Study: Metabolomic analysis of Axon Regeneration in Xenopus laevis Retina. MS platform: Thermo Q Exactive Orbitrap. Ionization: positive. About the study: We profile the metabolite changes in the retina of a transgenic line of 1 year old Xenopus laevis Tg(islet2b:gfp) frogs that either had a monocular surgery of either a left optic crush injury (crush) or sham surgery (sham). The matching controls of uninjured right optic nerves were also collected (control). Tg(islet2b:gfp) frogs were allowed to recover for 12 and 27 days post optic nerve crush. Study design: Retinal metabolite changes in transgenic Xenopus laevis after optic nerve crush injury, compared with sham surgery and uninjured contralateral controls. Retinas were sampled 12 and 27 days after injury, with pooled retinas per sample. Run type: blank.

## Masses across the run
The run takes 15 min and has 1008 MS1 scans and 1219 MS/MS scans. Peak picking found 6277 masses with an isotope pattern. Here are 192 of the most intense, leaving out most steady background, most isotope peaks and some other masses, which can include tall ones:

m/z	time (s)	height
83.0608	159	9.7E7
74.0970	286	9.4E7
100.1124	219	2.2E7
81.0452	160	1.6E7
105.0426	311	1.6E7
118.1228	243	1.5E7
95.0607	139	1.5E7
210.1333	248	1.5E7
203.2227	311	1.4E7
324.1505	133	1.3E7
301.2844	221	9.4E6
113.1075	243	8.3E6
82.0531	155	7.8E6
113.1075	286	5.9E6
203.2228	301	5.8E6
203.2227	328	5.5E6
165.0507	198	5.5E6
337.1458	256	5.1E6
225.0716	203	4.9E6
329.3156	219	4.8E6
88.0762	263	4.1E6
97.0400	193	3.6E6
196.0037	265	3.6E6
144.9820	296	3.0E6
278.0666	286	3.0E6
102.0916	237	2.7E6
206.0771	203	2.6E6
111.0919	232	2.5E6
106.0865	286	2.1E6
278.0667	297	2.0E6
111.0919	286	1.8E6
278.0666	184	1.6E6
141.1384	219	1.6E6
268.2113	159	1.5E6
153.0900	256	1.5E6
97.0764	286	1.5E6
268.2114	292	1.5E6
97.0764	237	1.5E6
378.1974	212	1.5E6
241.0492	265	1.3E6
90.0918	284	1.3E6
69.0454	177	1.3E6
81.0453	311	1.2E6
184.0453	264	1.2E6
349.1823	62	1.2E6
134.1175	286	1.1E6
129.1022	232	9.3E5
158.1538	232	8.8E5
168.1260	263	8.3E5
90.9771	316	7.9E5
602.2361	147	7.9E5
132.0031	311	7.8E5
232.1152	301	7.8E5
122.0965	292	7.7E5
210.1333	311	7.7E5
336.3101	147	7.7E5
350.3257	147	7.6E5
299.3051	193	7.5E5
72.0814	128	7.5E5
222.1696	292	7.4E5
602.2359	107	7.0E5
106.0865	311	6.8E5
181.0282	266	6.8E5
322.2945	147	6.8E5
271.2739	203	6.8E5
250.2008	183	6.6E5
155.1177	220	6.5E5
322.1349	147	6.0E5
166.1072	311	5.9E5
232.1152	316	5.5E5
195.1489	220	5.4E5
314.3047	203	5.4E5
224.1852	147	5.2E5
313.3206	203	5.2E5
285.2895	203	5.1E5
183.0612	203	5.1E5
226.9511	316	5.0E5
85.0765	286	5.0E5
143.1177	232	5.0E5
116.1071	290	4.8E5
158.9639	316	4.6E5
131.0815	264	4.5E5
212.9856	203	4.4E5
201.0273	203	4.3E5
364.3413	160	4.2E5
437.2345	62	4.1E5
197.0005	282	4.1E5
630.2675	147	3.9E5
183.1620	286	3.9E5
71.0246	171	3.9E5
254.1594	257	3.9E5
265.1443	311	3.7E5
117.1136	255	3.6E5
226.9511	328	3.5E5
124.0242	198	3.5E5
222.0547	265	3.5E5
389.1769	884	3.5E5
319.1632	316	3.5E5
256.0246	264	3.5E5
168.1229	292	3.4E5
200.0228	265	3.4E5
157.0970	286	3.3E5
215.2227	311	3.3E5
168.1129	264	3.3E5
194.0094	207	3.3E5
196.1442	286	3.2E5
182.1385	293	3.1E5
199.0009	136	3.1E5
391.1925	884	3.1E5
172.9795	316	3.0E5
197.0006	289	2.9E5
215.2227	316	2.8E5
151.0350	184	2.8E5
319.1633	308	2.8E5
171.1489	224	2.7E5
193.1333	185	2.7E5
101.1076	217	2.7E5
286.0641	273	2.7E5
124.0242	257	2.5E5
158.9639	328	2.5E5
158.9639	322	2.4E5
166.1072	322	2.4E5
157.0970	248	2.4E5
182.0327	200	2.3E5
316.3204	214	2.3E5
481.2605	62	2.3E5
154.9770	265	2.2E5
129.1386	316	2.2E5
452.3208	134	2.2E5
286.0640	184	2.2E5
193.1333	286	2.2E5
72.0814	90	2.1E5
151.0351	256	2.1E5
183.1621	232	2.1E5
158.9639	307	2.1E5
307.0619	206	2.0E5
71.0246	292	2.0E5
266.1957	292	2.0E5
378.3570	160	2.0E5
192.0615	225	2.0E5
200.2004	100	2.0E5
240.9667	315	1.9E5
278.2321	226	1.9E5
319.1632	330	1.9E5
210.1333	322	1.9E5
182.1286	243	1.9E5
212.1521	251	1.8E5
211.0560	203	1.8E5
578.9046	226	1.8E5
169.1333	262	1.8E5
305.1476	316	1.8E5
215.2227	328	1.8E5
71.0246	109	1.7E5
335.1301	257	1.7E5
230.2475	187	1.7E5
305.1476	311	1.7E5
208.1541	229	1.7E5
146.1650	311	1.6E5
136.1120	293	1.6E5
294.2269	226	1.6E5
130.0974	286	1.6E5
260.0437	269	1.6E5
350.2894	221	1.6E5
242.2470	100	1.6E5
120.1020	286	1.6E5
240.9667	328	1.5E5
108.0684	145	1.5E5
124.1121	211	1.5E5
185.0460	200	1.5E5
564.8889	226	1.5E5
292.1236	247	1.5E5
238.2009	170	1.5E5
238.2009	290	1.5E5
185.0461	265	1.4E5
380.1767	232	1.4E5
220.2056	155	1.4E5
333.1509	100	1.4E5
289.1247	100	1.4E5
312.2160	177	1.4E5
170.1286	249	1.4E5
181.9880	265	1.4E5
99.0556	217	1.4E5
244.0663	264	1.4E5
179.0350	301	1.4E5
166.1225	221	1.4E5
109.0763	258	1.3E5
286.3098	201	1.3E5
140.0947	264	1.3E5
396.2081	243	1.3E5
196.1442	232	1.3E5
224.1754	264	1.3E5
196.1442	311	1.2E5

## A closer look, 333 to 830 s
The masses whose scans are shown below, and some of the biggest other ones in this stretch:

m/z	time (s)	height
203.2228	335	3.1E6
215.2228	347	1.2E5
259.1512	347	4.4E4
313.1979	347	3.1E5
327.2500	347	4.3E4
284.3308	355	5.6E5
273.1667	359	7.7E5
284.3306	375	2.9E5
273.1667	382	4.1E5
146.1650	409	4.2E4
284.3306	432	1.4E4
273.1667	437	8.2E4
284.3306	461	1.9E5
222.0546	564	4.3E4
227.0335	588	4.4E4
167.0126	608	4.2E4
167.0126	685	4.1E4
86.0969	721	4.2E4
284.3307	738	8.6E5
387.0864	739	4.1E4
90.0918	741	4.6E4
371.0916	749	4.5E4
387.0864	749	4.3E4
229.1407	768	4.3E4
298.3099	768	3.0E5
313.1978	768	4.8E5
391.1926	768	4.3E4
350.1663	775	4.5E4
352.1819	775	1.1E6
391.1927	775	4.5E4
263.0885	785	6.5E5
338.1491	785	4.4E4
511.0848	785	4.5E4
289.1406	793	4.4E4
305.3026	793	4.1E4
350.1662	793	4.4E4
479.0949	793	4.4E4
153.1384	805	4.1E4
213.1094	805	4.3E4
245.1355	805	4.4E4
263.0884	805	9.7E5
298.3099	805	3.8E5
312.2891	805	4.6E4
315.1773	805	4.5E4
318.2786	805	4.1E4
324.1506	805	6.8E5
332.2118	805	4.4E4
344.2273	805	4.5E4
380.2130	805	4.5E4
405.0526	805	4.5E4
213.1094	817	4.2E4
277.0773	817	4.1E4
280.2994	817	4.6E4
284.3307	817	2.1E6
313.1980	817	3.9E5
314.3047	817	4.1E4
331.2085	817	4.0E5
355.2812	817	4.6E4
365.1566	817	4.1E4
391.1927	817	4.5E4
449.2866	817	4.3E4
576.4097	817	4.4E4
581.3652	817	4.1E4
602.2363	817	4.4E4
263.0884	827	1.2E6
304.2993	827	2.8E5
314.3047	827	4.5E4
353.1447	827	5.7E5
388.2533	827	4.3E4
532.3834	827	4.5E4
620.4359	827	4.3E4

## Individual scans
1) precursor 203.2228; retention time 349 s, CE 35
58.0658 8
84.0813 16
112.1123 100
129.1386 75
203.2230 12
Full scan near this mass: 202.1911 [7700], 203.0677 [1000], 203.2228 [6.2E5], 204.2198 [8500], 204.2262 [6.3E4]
The ion is C10H27N4+.

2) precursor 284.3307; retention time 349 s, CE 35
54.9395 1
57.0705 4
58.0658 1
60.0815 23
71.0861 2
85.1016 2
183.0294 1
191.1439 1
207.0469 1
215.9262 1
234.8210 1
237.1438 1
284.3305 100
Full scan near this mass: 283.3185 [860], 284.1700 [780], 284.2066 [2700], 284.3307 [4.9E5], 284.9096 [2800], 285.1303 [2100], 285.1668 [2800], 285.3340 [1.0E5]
Tentatively cetrimonium, CCCCCCCCCCCCCCCC[N+](C)(C)C or a related isomer (C19H42N, [M]+). This scan alone may not settle the call. (p = 0.52).
Assigned peaks: 57.0705 C4H9+; 58.0658 C3H8N+; 60.0815 C3H10N+; 71.0861 C5H11+; 85.1016 C6H13+; 284.3305 precursor

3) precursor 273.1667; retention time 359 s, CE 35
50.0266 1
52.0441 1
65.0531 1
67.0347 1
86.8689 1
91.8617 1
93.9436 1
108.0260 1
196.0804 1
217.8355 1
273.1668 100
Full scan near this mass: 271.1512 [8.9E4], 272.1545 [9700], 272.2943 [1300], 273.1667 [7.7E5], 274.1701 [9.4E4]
Ion formula probably C12H26NaO5+. This ion alone may not settle the call.

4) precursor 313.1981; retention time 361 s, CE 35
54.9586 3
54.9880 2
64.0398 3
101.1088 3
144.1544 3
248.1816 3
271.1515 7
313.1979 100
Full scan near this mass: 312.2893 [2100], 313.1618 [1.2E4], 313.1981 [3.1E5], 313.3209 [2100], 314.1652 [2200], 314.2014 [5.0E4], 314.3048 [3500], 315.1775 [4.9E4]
Ion formula probably C15H30NaO5+. This scan alone may not settle the call.

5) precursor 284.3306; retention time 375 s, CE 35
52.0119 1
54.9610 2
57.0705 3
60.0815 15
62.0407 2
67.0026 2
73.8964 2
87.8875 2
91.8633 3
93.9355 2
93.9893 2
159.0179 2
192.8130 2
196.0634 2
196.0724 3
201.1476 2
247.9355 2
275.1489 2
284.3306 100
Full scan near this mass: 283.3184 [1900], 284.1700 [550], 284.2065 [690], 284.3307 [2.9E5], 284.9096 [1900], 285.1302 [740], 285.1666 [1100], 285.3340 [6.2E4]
Tentatively cetrimonium, CCCCCCCCCCCCCCCC[N+](C)(C)C or a related isomer (C19H42N, [M]+).

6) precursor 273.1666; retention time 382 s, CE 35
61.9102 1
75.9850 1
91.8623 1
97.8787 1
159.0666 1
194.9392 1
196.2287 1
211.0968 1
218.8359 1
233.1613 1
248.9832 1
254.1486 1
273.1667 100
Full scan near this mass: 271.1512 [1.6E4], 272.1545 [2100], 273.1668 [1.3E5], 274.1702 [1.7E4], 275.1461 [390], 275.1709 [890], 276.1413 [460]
Ion formula probably C12H26NaO5+. This ion alone may not settle the call.

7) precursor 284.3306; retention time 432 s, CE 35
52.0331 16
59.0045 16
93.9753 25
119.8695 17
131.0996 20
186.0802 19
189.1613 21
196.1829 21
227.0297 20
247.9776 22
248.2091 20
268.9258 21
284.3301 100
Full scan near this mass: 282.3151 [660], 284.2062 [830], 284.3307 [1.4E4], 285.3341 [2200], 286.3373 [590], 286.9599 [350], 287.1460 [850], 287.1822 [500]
The ion is C19H42N+. This scan alone may not settle the call. Much of the strong signal is not assigned to this ion.

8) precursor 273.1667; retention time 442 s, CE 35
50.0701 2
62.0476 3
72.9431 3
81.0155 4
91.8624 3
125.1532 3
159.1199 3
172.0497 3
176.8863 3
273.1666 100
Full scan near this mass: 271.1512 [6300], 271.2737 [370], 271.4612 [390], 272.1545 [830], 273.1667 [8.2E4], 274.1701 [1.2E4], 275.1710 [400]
Ion formula probably C12H26NaO5+. This ion alone may not settle the call.

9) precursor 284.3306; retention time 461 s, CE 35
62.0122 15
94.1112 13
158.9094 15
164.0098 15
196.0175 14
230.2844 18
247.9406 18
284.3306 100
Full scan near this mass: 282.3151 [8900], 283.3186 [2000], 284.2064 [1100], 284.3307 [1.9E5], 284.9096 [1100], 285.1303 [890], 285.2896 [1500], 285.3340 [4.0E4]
Ion formula probably C19H42N+.

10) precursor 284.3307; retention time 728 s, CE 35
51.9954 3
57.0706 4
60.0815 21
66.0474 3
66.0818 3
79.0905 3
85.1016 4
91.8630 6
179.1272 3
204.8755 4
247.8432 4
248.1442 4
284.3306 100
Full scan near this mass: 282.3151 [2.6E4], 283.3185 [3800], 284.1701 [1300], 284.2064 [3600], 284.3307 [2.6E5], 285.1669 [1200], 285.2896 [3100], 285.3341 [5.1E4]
Tentatively cetrimonium, CCCCCCCCCCCCCCCC[N+](C)(C)C or a related isomer (C19H42N, [M]+).

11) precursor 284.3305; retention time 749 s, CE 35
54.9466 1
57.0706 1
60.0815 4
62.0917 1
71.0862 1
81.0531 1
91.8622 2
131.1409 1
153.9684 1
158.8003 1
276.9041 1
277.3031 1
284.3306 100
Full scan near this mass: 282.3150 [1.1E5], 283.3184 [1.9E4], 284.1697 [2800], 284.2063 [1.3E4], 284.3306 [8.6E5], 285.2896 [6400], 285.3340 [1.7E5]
Tentatively cetrimonium, CCCCCCCCCCCCCCCC[N+](C)(C)C or a related isomer (C19H42N, [M]+).

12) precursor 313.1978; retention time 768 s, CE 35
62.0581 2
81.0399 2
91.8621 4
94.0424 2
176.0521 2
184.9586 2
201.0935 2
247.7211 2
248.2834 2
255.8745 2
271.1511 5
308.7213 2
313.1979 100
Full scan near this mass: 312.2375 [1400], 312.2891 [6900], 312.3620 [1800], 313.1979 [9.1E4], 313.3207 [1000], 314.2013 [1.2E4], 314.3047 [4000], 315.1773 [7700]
The ion is C15H30NaO5+. This ion alone may not settle the call.

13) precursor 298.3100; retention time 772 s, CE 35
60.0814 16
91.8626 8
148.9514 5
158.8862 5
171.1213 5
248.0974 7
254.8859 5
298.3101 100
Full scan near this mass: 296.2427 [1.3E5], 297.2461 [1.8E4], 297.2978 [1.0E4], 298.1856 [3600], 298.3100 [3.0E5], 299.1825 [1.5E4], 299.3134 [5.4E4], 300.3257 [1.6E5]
Ion formula probably C19H40NO+.

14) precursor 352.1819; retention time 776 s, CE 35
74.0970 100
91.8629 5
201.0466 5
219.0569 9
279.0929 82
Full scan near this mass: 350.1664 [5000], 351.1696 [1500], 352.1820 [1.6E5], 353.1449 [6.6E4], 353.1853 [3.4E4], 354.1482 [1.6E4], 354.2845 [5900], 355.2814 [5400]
Small ions: 74.0970 C4H12N+. Tentative formulas, best first: C23H27ClN+ 0.12. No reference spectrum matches.

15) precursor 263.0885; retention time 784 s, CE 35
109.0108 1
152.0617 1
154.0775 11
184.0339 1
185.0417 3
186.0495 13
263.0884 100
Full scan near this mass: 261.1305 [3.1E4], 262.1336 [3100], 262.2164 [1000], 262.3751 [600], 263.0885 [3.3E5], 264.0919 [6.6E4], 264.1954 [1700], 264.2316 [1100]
Ion formula probably C18H15S+. (p = 0.86).
Assigned peaks: 109.0108 C6H5S+; 154.0775 C12H10+•; 185.0417 C12H9S+ (loss of C6H6); 186.0495 C12H10S+•; 263.0884 precursor

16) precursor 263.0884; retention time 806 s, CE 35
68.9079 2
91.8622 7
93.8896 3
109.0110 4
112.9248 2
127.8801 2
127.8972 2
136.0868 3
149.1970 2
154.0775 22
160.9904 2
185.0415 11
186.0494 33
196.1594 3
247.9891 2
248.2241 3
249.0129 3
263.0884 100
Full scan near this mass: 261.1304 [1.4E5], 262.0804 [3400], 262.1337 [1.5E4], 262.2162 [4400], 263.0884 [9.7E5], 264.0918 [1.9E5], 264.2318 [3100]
Losses from the precursor: C6H6 to 185.0415. Tentative formulas, best first: C18H15S+ 0.67. Assuming C18H15S+: fragment formulas: 185.0415 C12H9S+, 109.0110 C6H5S+. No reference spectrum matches.

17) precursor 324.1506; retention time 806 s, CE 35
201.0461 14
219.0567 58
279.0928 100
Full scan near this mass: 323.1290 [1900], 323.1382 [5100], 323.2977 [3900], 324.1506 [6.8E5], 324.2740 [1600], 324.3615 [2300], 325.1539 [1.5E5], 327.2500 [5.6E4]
Ion formula probably C20H23NOP+. (p = 0.59).
Assigned peaks: 201.0461 C12H10OP+; 279.0928 C18H16OP+ (loss of C2H7N)

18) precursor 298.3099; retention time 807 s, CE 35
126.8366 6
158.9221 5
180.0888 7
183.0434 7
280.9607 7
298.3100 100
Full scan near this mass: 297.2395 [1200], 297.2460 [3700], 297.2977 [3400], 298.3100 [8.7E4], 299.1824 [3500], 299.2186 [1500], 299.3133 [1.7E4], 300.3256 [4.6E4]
Ion formula probably C19H40NO+.

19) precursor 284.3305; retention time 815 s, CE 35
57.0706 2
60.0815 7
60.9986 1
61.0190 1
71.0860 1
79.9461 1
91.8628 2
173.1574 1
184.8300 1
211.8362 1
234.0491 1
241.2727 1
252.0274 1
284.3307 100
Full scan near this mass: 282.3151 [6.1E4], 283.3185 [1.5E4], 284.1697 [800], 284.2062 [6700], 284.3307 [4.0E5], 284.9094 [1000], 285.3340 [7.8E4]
Tentatively cetrimonium, CCCCCCCCCCCCCCCC[N+](C)(C)C or a related isomer (C19H42N, [M]+).

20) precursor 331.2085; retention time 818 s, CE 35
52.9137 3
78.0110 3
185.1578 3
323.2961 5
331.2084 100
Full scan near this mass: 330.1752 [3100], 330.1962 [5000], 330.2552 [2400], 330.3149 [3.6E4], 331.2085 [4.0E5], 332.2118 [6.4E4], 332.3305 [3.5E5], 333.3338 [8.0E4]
The ion is C15H32NaO6+. This ion alone may not settle the call.

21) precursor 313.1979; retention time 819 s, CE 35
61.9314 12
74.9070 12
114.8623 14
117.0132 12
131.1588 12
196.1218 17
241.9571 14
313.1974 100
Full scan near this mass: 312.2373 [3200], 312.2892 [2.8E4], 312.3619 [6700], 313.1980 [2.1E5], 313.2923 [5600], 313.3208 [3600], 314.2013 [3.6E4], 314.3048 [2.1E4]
The ion is C15H30NaO5+. This ion alone may not settle the call.

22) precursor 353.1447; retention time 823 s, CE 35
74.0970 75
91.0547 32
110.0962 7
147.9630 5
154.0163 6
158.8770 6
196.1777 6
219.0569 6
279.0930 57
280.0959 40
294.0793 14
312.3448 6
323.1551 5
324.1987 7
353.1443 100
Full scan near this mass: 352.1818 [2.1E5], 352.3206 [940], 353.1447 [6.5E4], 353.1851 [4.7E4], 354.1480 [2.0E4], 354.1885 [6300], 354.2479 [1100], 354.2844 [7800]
Small ions: 110.0962 C7H12N+, 91.0547 C7H7+, 74.0970 C4H12N+. Often a marker: 91.0547 (benzyl or tropylium); isomers are possible. Formula: undetermined. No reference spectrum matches.

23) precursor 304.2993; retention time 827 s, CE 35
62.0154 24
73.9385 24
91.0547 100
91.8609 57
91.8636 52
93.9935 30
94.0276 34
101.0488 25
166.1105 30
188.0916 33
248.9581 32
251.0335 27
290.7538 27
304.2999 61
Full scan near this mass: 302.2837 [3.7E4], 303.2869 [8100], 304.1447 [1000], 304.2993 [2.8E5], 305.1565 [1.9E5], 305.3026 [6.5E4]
The ion is C21H38N+. This scan alone may not settle the call. Much of the strong signal is not assigned to this ion.

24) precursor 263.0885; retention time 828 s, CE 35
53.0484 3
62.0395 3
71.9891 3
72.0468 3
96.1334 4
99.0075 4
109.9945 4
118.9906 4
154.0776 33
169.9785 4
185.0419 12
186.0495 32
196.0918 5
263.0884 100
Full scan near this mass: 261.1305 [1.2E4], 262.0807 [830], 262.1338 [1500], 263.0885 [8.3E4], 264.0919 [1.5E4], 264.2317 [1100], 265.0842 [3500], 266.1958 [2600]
Losses from the precursor: C6H6 to 185.0419. Tentative formulas, best first: C18H15S+ 0.54. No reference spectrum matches.

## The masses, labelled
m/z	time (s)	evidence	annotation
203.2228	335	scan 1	probably C10H27N4+
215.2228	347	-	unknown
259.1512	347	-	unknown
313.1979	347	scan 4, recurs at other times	tentatively C15H30NaO5+ (perhaps background, or a peak's tail)
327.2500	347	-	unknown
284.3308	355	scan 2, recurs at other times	tentatively cetrimonium or an isomer, C19H42N [M]+, usually a lab contaminant (perhaps background, or a peak's tail)
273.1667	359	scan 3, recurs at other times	tentatively C12H26NaO5+ (perhaps background, or a peak's tail)
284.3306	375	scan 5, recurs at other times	tentatively cetrimonium or an isomer, C19H42N [M]+, usually a lab contaminant (perhaps background, or a peak's tail)
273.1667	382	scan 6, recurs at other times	tentatively C12H26NaO5+ (perhaps background, or a peak's tail)
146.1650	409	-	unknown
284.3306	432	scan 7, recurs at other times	probably C19H42N+ (the spectrum may be mixed) (perhaps background, or a peak's tail)
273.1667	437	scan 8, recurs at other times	tentatively C12H26NaO5+ (perhaps background, or a peak's tail)
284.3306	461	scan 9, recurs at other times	tentatively C19H42N+ (perhaps background, or a peak's tail)
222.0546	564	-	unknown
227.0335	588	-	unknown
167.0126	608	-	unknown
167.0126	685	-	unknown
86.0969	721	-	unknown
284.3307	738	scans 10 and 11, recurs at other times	tentatively cetrimonium or an isomer, C19H42N [M]+, usually a lab contaminant (perhaps background, or a peak's tail)
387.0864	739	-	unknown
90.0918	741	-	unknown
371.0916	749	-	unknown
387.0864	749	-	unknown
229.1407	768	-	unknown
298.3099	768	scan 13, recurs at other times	tentatively C19H40NO+ (perhaps background, or a peak's tail)
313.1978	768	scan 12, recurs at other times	probably C15H30NaO5+ (perhaps background, or a peak's tail)
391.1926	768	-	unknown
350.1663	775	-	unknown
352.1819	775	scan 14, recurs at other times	unknown (perhaps background, or a peak's tail)
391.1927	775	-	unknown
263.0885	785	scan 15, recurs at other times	tentatively C18H15S+ (perhaps background, or a peak's tail)
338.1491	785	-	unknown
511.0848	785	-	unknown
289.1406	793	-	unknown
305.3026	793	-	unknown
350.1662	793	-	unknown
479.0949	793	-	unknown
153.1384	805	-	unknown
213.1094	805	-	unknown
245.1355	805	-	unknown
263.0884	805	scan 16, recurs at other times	unknown (perhaps background, or a peak's tail)
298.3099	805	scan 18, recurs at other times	tentatively C19H40NO+ (perhaps background, or a peak's tail)
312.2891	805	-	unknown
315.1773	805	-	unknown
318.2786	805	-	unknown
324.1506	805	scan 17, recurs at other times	tentatively C20H23NOP+ (perhaps background, or a peak's tail)
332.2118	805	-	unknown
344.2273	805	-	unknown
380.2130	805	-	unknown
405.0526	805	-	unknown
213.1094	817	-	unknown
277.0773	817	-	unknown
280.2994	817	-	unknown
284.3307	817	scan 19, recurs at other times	tentatively cetrimonium or an isomer, C19H42N [M]+, usually a lab contaminant (perhaps background, or a peak's tail)
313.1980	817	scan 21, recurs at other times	probably C15H30NaO5+ (perhaps background, or a peak's tail)
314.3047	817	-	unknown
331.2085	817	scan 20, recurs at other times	probably C15H32NaO6+ (perhaps background, or a peak's tail)
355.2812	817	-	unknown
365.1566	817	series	probably an ethoxylated polymer, in a series 44.026 Da apart in neutral mass
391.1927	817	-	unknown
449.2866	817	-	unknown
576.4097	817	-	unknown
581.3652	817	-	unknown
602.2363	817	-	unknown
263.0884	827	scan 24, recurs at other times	unknown (perhaps background, or a peak's tail)
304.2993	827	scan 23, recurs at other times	probably C21H38N+ (the spectrum may be mixed) (perhaps background, or a peak's tail)
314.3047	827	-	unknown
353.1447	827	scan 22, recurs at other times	unknown (perhaps background, or a peak's tail)
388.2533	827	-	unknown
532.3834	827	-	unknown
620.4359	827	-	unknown